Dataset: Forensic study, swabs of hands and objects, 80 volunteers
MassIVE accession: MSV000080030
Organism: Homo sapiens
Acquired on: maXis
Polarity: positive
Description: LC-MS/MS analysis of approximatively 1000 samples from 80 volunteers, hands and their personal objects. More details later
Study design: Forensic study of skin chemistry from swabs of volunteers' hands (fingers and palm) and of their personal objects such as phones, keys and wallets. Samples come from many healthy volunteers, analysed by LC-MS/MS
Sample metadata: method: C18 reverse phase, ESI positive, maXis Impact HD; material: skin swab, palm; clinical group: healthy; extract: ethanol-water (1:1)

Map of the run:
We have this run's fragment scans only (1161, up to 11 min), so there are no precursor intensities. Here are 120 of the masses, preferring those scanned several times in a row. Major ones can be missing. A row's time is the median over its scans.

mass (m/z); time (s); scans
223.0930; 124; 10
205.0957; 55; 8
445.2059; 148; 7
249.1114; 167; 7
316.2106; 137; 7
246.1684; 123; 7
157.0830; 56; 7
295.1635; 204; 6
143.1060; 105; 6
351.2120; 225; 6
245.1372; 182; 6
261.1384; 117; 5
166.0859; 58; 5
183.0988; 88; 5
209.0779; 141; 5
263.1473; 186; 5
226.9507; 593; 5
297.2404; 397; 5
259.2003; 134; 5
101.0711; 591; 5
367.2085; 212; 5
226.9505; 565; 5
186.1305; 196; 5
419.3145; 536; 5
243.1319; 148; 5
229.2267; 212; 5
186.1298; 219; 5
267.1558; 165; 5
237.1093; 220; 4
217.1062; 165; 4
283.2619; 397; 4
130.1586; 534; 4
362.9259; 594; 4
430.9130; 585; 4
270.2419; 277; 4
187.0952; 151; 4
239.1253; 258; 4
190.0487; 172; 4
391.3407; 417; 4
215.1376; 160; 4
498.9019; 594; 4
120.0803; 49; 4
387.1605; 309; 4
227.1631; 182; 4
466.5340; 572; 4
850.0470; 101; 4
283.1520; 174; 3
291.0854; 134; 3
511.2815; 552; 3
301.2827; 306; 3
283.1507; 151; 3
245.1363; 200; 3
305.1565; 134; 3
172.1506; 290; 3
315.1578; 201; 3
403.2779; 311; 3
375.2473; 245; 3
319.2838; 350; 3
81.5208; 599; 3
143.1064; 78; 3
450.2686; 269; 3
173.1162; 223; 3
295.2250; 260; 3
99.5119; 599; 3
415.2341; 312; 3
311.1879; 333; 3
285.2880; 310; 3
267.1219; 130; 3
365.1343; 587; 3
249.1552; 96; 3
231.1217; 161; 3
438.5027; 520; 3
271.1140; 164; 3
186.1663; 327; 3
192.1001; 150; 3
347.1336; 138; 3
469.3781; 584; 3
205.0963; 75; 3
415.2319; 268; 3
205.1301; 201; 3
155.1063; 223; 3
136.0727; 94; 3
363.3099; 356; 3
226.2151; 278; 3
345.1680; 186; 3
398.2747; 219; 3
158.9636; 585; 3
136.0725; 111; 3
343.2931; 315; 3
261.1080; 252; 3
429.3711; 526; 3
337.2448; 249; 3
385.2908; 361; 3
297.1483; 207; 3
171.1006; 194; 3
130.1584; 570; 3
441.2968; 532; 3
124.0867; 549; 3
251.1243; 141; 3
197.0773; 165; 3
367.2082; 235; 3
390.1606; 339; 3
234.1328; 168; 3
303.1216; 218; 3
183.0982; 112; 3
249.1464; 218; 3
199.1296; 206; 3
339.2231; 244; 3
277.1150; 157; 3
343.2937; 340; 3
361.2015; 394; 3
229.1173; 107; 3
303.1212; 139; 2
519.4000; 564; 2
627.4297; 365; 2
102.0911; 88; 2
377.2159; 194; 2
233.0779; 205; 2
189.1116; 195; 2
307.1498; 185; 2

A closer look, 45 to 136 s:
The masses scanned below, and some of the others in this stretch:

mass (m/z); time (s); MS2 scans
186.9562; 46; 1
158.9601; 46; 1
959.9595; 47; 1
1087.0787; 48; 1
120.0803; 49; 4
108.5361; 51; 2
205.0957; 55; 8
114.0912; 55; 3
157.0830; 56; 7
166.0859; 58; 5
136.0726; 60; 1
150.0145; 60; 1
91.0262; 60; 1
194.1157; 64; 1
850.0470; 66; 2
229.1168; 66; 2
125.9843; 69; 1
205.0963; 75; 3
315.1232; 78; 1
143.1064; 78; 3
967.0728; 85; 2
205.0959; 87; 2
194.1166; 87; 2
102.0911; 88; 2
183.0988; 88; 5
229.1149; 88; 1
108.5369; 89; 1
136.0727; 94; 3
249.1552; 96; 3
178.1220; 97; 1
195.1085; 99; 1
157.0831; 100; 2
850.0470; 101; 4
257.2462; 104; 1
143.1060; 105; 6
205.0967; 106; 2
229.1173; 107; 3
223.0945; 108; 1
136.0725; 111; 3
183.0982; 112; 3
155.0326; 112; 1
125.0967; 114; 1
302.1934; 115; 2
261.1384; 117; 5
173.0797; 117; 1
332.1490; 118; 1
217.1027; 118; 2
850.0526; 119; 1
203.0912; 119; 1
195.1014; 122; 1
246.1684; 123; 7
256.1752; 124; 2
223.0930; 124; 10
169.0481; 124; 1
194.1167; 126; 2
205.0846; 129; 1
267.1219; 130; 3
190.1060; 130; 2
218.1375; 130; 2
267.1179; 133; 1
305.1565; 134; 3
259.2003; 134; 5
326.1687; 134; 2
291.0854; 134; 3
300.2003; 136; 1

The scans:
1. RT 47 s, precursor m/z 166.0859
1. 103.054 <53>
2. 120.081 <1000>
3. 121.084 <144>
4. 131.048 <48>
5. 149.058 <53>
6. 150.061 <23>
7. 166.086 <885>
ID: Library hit: Phenylalanine; C9H11NO2; [M+H]+; C(N)(Cc1ccccc1)C(=O)O. (Carboxylic acids and derivatives).
Assigned peaks: m/z 103.054 C8H7+ loss of CH5NO2; m/z 120.081 C8H10N+ loss of CH2O2; m/z 131.048 C9H7O+ loss of H2O + NH3; m/z 149.058 C9H9O2+ loss of NH3; m/z 166.086 C9H12NO2+ precursor

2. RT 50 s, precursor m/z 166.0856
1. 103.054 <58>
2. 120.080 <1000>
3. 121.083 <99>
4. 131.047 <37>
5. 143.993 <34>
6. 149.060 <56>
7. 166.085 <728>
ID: [M+H]+ of Phenylalanine (C9H11NO2); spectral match. NC(Cc1ccccc1)C(=O)O. Belongs to Organic acids and derivatives > Carboxylic acids and derivatives.
Assigned peaks: m/z 103.054 C8H7+ loss of CH5NO2; m/z 120.080 C8H10N+ loss of CH2O2; m/z 149.060 C9H9O2+ loss of NH3; m/z 166.085 C9H12NO2+ precursor

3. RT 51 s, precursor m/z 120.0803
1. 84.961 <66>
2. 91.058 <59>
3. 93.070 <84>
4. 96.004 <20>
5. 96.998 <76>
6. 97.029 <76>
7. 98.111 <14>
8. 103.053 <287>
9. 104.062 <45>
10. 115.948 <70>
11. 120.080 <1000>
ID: Composition C8H10N+; not identified further.
Assigned peaks: m/z 93.070 C7H9+ loss of HCN; m/z 103.053 C8H7+ loss of NH3; m/z 104.062 C8H8+•; m/z 120.080 C8H10N+ precursor

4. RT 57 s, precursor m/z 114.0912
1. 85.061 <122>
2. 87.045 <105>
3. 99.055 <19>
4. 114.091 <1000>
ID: Best ion formula, uncertain: C6H12NO+. This scan alone may not settle the call.

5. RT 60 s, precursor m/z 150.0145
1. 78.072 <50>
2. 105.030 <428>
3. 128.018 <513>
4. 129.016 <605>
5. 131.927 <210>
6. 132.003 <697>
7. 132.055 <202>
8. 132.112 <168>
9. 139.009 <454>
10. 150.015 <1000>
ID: Losses from the precursor: H2O to 132.003. Formula: undetermined. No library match.

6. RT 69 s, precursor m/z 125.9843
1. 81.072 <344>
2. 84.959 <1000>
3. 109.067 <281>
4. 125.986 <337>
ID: Likely inorganic or metal-containing ion.

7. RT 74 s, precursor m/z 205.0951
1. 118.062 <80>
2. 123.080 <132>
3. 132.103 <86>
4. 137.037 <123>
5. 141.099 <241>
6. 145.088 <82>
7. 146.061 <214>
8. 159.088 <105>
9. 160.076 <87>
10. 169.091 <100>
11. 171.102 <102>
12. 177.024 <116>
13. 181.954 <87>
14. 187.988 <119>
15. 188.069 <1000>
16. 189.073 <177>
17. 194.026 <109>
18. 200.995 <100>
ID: Best ion formula, uncertain: C11H13N2O2+.

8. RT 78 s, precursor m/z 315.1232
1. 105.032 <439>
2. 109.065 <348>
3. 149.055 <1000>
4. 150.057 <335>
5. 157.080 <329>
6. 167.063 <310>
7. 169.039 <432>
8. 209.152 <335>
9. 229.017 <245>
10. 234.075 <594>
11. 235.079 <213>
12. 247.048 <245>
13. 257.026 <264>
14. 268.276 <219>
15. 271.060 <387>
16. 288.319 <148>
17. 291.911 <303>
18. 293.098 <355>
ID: Best ion formula, uncertain: C18H19O5+. This scan alone may not settle the call. Some main peaks are unassigned, so the spectrum may be mixed.

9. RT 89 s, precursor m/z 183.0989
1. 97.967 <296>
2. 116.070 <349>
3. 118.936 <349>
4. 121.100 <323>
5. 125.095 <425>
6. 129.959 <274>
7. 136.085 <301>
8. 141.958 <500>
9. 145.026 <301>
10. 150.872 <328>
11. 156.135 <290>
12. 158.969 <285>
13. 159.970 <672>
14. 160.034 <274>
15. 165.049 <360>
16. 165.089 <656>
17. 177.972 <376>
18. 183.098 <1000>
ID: Losses from the precursor: H2O to 165.089. Fragments with one fitting formula: 116.070 C5H10NO2+. Formula: undetermined. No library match.

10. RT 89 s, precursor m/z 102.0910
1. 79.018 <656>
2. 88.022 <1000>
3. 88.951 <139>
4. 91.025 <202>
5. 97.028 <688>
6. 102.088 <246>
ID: Best ion formula, uncertain: C5H12NO+. This scan alone may not settle the call. Some main peaks are unassigned, so the spectrum may be mixed.

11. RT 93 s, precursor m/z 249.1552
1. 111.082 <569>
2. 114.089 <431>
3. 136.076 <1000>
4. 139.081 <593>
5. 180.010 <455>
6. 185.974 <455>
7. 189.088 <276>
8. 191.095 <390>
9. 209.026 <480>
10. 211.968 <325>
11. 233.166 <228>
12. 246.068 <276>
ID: Best ion formula, uncertain: C12H22N2NaO2+. This ion alone may not settle the call. Some main peaks are unassigned, so the spectrum may be mixed.

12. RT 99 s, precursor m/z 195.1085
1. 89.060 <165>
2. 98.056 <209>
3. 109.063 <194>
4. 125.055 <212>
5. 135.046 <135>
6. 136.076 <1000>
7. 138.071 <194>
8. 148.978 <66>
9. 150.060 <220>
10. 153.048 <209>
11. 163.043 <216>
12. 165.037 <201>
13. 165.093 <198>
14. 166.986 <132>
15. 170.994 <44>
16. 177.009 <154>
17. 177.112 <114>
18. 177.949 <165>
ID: Fragments with one fitting formula: 89.060 C4H9O2+. Possible markers: 89.060 (polyethylene glycol unit). Formula: undetermined. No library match.

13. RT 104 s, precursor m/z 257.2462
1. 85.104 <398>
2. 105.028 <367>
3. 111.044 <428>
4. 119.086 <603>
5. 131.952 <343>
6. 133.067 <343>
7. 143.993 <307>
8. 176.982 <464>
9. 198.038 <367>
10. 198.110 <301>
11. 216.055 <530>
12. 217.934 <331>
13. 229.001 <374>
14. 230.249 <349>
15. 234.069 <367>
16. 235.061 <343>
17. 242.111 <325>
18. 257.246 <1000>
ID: Best ion formula, uncertain: C16H33O2+. Some main peaks are unassigned, so the spectrum may be mixed.

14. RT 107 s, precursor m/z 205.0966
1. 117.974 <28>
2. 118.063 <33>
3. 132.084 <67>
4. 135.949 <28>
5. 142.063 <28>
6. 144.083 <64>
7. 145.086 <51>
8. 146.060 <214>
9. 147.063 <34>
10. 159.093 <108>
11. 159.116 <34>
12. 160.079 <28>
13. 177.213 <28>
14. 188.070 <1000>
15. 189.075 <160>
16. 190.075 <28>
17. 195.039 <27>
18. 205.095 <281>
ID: Losses from the precursor: NH3 to 188.070. Tentative formulas, best first: C11H13N2O2+, score 0.94. Top candidate: [M+H]+ of C11H12N2O2. Under C11H13N2O2+: assigned product ions: 188.070 C11H10NO2+, 146.060 C9H8NO+. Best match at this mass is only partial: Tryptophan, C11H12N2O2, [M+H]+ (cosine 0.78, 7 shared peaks).

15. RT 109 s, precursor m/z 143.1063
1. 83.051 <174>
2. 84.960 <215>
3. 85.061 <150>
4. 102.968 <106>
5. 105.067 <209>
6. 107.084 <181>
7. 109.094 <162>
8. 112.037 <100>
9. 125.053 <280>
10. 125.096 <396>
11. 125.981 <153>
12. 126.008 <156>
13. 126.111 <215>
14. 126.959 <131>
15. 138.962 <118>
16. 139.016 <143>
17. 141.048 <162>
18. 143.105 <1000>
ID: Composition C8H15O2+; not identified further. Some main peaks are unassigned, so the spectrum may be mixed.

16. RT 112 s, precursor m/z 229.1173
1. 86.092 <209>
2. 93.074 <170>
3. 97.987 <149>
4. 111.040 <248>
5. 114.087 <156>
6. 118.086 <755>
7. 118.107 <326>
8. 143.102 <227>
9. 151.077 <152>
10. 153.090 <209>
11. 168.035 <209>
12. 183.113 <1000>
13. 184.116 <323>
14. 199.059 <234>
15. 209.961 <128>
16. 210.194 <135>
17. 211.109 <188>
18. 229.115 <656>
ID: Losses from the precursor: CH2O2 to 183.113. Fragments with one fitting formula: 118.086 C5H12NO2+. Formula: undetermined. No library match.

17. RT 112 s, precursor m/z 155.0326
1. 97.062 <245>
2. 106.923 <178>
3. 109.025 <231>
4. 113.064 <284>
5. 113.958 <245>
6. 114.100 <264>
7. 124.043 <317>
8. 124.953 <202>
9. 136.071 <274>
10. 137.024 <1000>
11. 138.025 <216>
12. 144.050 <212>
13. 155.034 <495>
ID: C7H7O4+; most likely C7H6O4 as [M+H]+. No structure assigned.

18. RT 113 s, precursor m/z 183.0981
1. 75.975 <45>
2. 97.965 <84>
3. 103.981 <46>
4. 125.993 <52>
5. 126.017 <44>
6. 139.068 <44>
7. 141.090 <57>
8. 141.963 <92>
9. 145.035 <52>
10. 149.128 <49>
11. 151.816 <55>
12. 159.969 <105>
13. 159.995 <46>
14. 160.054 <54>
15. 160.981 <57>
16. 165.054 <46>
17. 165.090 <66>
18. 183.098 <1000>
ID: Best ion formula, uncertain: C6H11N6O+. This spectrum alone may not be enough to confirm it.

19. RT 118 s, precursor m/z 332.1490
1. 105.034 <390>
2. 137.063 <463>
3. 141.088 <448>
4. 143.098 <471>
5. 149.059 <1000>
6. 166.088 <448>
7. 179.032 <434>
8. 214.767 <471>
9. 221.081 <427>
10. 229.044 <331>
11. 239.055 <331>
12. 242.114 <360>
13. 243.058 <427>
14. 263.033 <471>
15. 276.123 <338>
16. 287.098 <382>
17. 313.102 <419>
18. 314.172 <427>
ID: Best ion formula, uncertain: C18H22NO5+. Some main peaks are unassigned, so the spectrum may be mixed.

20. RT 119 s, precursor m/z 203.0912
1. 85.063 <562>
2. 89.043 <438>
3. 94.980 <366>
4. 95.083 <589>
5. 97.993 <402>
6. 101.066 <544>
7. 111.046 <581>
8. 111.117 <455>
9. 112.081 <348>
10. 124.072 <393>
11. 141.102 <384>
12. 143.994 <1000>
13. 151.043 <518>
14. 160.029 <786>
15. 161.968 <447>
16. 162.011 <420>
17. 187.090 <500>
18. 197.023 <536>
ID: Formula: undetermined. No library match.

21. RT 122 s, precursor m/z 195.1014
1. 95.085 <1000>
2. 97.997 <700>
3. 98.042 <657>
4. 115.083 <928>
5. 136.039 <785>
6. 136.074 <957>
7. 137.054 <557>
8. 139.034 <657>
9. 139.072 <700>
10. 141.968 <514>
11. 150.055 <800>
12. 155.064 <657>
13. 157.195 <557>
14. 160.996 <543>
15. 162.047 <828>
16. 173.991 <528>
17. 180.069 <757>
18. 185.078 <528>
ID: C11H15O3+; most likely C11H14O3 as [M+H]+. No structure assigned. Some main peaks are unassigned, so the spectrum may be mixed.

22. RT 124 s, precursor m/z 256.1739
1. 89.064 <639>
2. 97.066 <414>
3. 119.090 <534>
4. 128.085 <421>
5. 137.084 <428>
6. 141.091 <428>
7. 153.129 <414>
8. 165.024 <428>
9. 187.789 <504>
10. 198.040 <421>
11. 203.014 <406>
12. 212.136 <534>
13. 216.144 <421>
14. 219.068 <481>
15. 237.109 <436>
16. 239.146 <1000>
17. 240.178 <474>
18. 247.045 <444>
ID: Best ion formula, uncertain: C10H26NO6+. This scan alone may not settle the call. Some main peaks are unassigned, so the spectrum may be mixed.

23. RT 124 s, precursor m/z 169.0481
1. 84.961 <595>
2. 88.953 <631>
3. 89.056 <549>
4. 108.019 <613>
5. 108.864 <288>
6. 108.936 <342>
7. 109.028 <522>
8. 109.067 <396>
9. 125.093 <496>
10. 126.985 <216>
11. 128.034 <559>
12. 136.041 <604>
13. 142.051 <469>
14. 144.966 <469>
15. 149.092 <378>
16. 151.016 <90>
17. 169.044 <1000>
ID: Losses from the precursor: C2H4O2 to 109.028. Fragments with one fitting formula: 128.034 C5H6NO3+. Formula: undetermined. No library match.

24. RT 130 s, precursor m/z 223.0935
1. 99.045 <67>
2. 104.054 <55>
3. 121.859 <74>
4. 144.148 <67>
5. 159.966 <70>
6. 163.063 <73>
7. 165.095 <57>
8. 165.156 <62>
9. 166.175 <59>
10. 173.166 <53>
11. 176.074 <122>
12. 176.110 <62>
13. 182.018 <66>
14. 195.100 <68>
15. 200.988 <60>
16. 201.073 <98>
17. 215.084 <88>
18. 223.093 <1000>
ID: Composition C10H16NaO4+; not identified further. This ion alone may not settle the call.

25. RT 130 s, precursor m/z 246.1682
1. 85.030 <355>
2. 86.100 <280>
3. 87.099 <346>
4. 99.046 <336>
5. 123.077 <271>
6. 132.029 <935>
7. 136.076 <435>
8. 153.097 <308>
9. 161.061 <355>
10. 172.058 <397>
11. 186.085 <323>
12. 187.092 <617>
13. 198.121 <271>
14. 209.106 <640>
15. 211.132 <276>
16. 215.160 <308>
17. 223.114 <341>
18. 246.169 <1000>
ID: Best ion formula, uncertain: C12H24NO4+. This scan alone may not settle the call. Some main peaks are unassigned, so the spectrum may be mixed.

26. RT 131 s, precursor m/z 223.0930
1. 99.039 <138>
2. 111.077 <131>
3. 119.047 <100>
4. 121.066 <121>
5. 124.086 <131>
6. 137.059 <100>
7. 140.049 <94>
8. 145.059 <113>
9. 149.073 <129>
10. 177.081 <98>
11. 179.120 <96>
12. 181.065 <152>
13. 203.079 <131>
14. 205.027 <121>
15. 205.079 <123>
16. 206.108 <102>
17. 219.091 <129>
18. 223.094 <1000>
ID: Composition C10H16NaO4+; not identified further. This ion alone may not settle the call.

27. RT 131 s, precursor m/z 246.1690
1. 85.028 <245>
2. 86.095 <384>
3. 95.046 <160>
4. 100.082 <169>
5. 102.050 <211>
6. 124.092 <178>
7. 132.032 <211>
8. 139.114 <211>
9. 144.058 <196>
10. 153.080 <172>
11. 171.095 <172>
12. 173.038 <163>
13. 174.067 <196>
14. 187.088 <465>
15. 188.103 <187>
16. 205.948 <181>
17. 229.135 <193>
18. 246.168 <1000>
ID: Best ion formula, uncertain: C12H24NO4+. Some main peaks are unassigned, so the spectrum may be mixed.

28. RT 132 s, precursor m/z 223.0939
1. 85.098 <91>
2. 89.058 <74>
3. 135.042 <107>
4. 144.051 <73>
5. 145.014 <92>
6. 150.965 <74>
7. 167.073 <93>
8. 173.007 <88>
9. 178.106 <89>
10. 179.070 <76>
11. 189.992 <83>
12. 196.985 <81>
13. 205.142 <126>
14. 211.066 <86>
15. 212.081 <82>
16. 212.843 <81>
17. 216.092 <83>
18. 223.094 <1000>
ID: Composition C10H16NaO4+; not identified further. This ion alone may not settle the call.

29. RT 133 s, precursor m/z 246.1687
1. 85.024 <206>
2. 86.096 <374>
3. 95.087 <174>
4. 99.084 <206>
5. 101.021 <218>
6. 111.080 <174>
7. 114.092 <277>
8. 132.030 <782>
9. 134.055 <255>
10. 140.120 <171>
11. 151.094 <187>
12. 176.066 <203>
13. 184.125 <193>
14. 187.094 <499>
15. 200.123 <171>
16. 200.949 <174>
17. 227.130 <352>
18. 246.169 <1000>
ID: Best ion formula, uncertain: C12H24NO4+. Some main peaks are unassigned, so the spectrum may be mixed.

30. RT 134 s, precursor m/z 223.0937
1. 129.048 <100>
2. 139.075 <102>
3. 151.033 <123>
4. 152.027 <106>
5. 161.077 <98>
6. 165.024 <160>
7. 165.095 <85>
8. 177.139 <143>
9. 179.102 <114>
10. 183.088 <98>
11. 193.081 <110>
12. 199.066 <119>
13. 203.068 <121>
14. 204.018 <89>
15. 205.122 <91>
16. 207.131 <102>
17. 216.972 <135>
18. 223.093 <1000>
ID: Composition C10H16NaO4+; not identified further. This ion alone may not settle the call.

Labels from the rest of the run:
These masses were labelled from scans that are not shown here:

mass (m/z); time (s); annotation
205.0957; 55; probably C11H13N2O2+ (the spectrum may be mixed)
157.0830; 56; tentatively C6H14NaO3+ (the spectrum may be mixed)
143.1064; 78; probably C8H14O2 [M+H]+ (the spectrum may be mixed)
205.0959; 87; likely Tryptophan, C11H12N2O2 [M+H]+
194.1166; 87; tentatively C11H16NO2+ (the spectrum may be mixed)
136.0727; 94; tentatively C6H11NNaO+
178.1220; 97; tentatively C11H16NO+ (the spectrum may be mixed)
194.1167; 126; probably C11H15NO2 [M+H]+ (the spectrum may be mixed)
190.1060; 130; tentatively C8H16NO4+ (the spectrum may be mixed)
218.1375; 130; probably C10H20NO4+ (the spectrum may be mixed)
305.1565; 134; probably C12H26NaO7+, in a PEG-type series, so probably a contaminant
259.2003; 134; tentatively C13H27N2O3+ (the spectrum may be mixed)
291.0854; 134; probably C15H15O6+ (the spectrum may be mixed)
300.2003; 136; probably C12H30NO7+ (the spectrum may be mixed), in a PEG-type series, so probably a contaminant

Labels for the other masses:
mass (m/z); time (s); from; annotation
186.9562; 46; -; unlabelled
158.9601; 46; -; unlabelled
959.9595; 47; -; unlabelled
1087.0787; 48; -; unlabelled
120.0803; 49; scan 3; C8H10N+
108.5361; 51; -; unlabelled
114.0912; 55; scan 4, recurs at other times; tentatively C6H12NO+ (perhaps background, or a peak's tail)
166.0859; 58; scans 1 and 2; putatively Phenylalanine, C9H11NO2 [M+H]+
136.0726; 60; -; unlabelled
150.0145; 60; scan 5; unlabelled
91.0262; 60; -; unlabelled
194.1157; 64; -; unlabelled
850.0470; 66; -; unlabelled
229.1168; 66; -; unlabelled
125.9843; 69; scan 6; probably an inorganic or metal-containing ion
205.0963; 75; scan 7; tentatively C11H13N2O2+
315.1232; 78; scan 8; tentatively C18H19O5+ (the spectrum may be mixed)
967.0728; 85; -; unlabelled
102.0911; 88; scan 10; tentatively C5H12NO+ (the spectrum may be mixed)
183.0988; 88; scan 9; unlabelled
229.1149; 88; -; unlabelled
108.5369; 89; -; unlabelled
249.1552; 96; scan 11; tentatively C12H22N2NaO2+ (the spectrum may be mixed)
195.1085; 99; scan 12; unlabelled
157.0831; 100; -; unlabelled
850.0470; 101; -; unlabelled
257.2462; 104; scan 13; tentatively C16H33O2+ (the spectrum may be mixed)
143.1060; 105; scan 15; probably C8H15O2+ (the spectrum may be mixed)
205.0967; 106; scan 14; unlabelled
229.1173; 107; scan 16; unlabelled
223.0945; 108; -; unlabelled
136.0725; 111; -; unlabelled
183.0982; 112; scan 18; tentatively C6H11N6O+
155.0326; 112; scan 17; probably C7H6O4 [M+H]+
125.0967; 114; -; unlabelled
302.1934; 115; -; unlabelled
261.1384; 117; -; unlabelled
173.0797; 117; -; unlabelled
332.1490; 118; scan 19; tentatively C18H22NO5+ (the spectrum may be mixed)
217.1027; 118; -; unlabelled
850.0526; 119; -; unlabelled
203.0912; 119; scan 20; unlabelled
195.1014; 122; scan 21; probably C11H14O3 [M+H]+ (the spectrum may be mixed)
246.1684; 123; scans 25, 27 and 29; tentatively C12H24NO4+ (the spectrum may be mixed)
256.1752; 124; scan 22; tentatively C10H26NO6+ (the spectrum may be mixed), in a PEG-type series, so probably a contaminant
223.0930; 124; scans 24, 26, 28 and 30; probably C10H16NaO4+
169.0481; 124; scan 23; unlabelled
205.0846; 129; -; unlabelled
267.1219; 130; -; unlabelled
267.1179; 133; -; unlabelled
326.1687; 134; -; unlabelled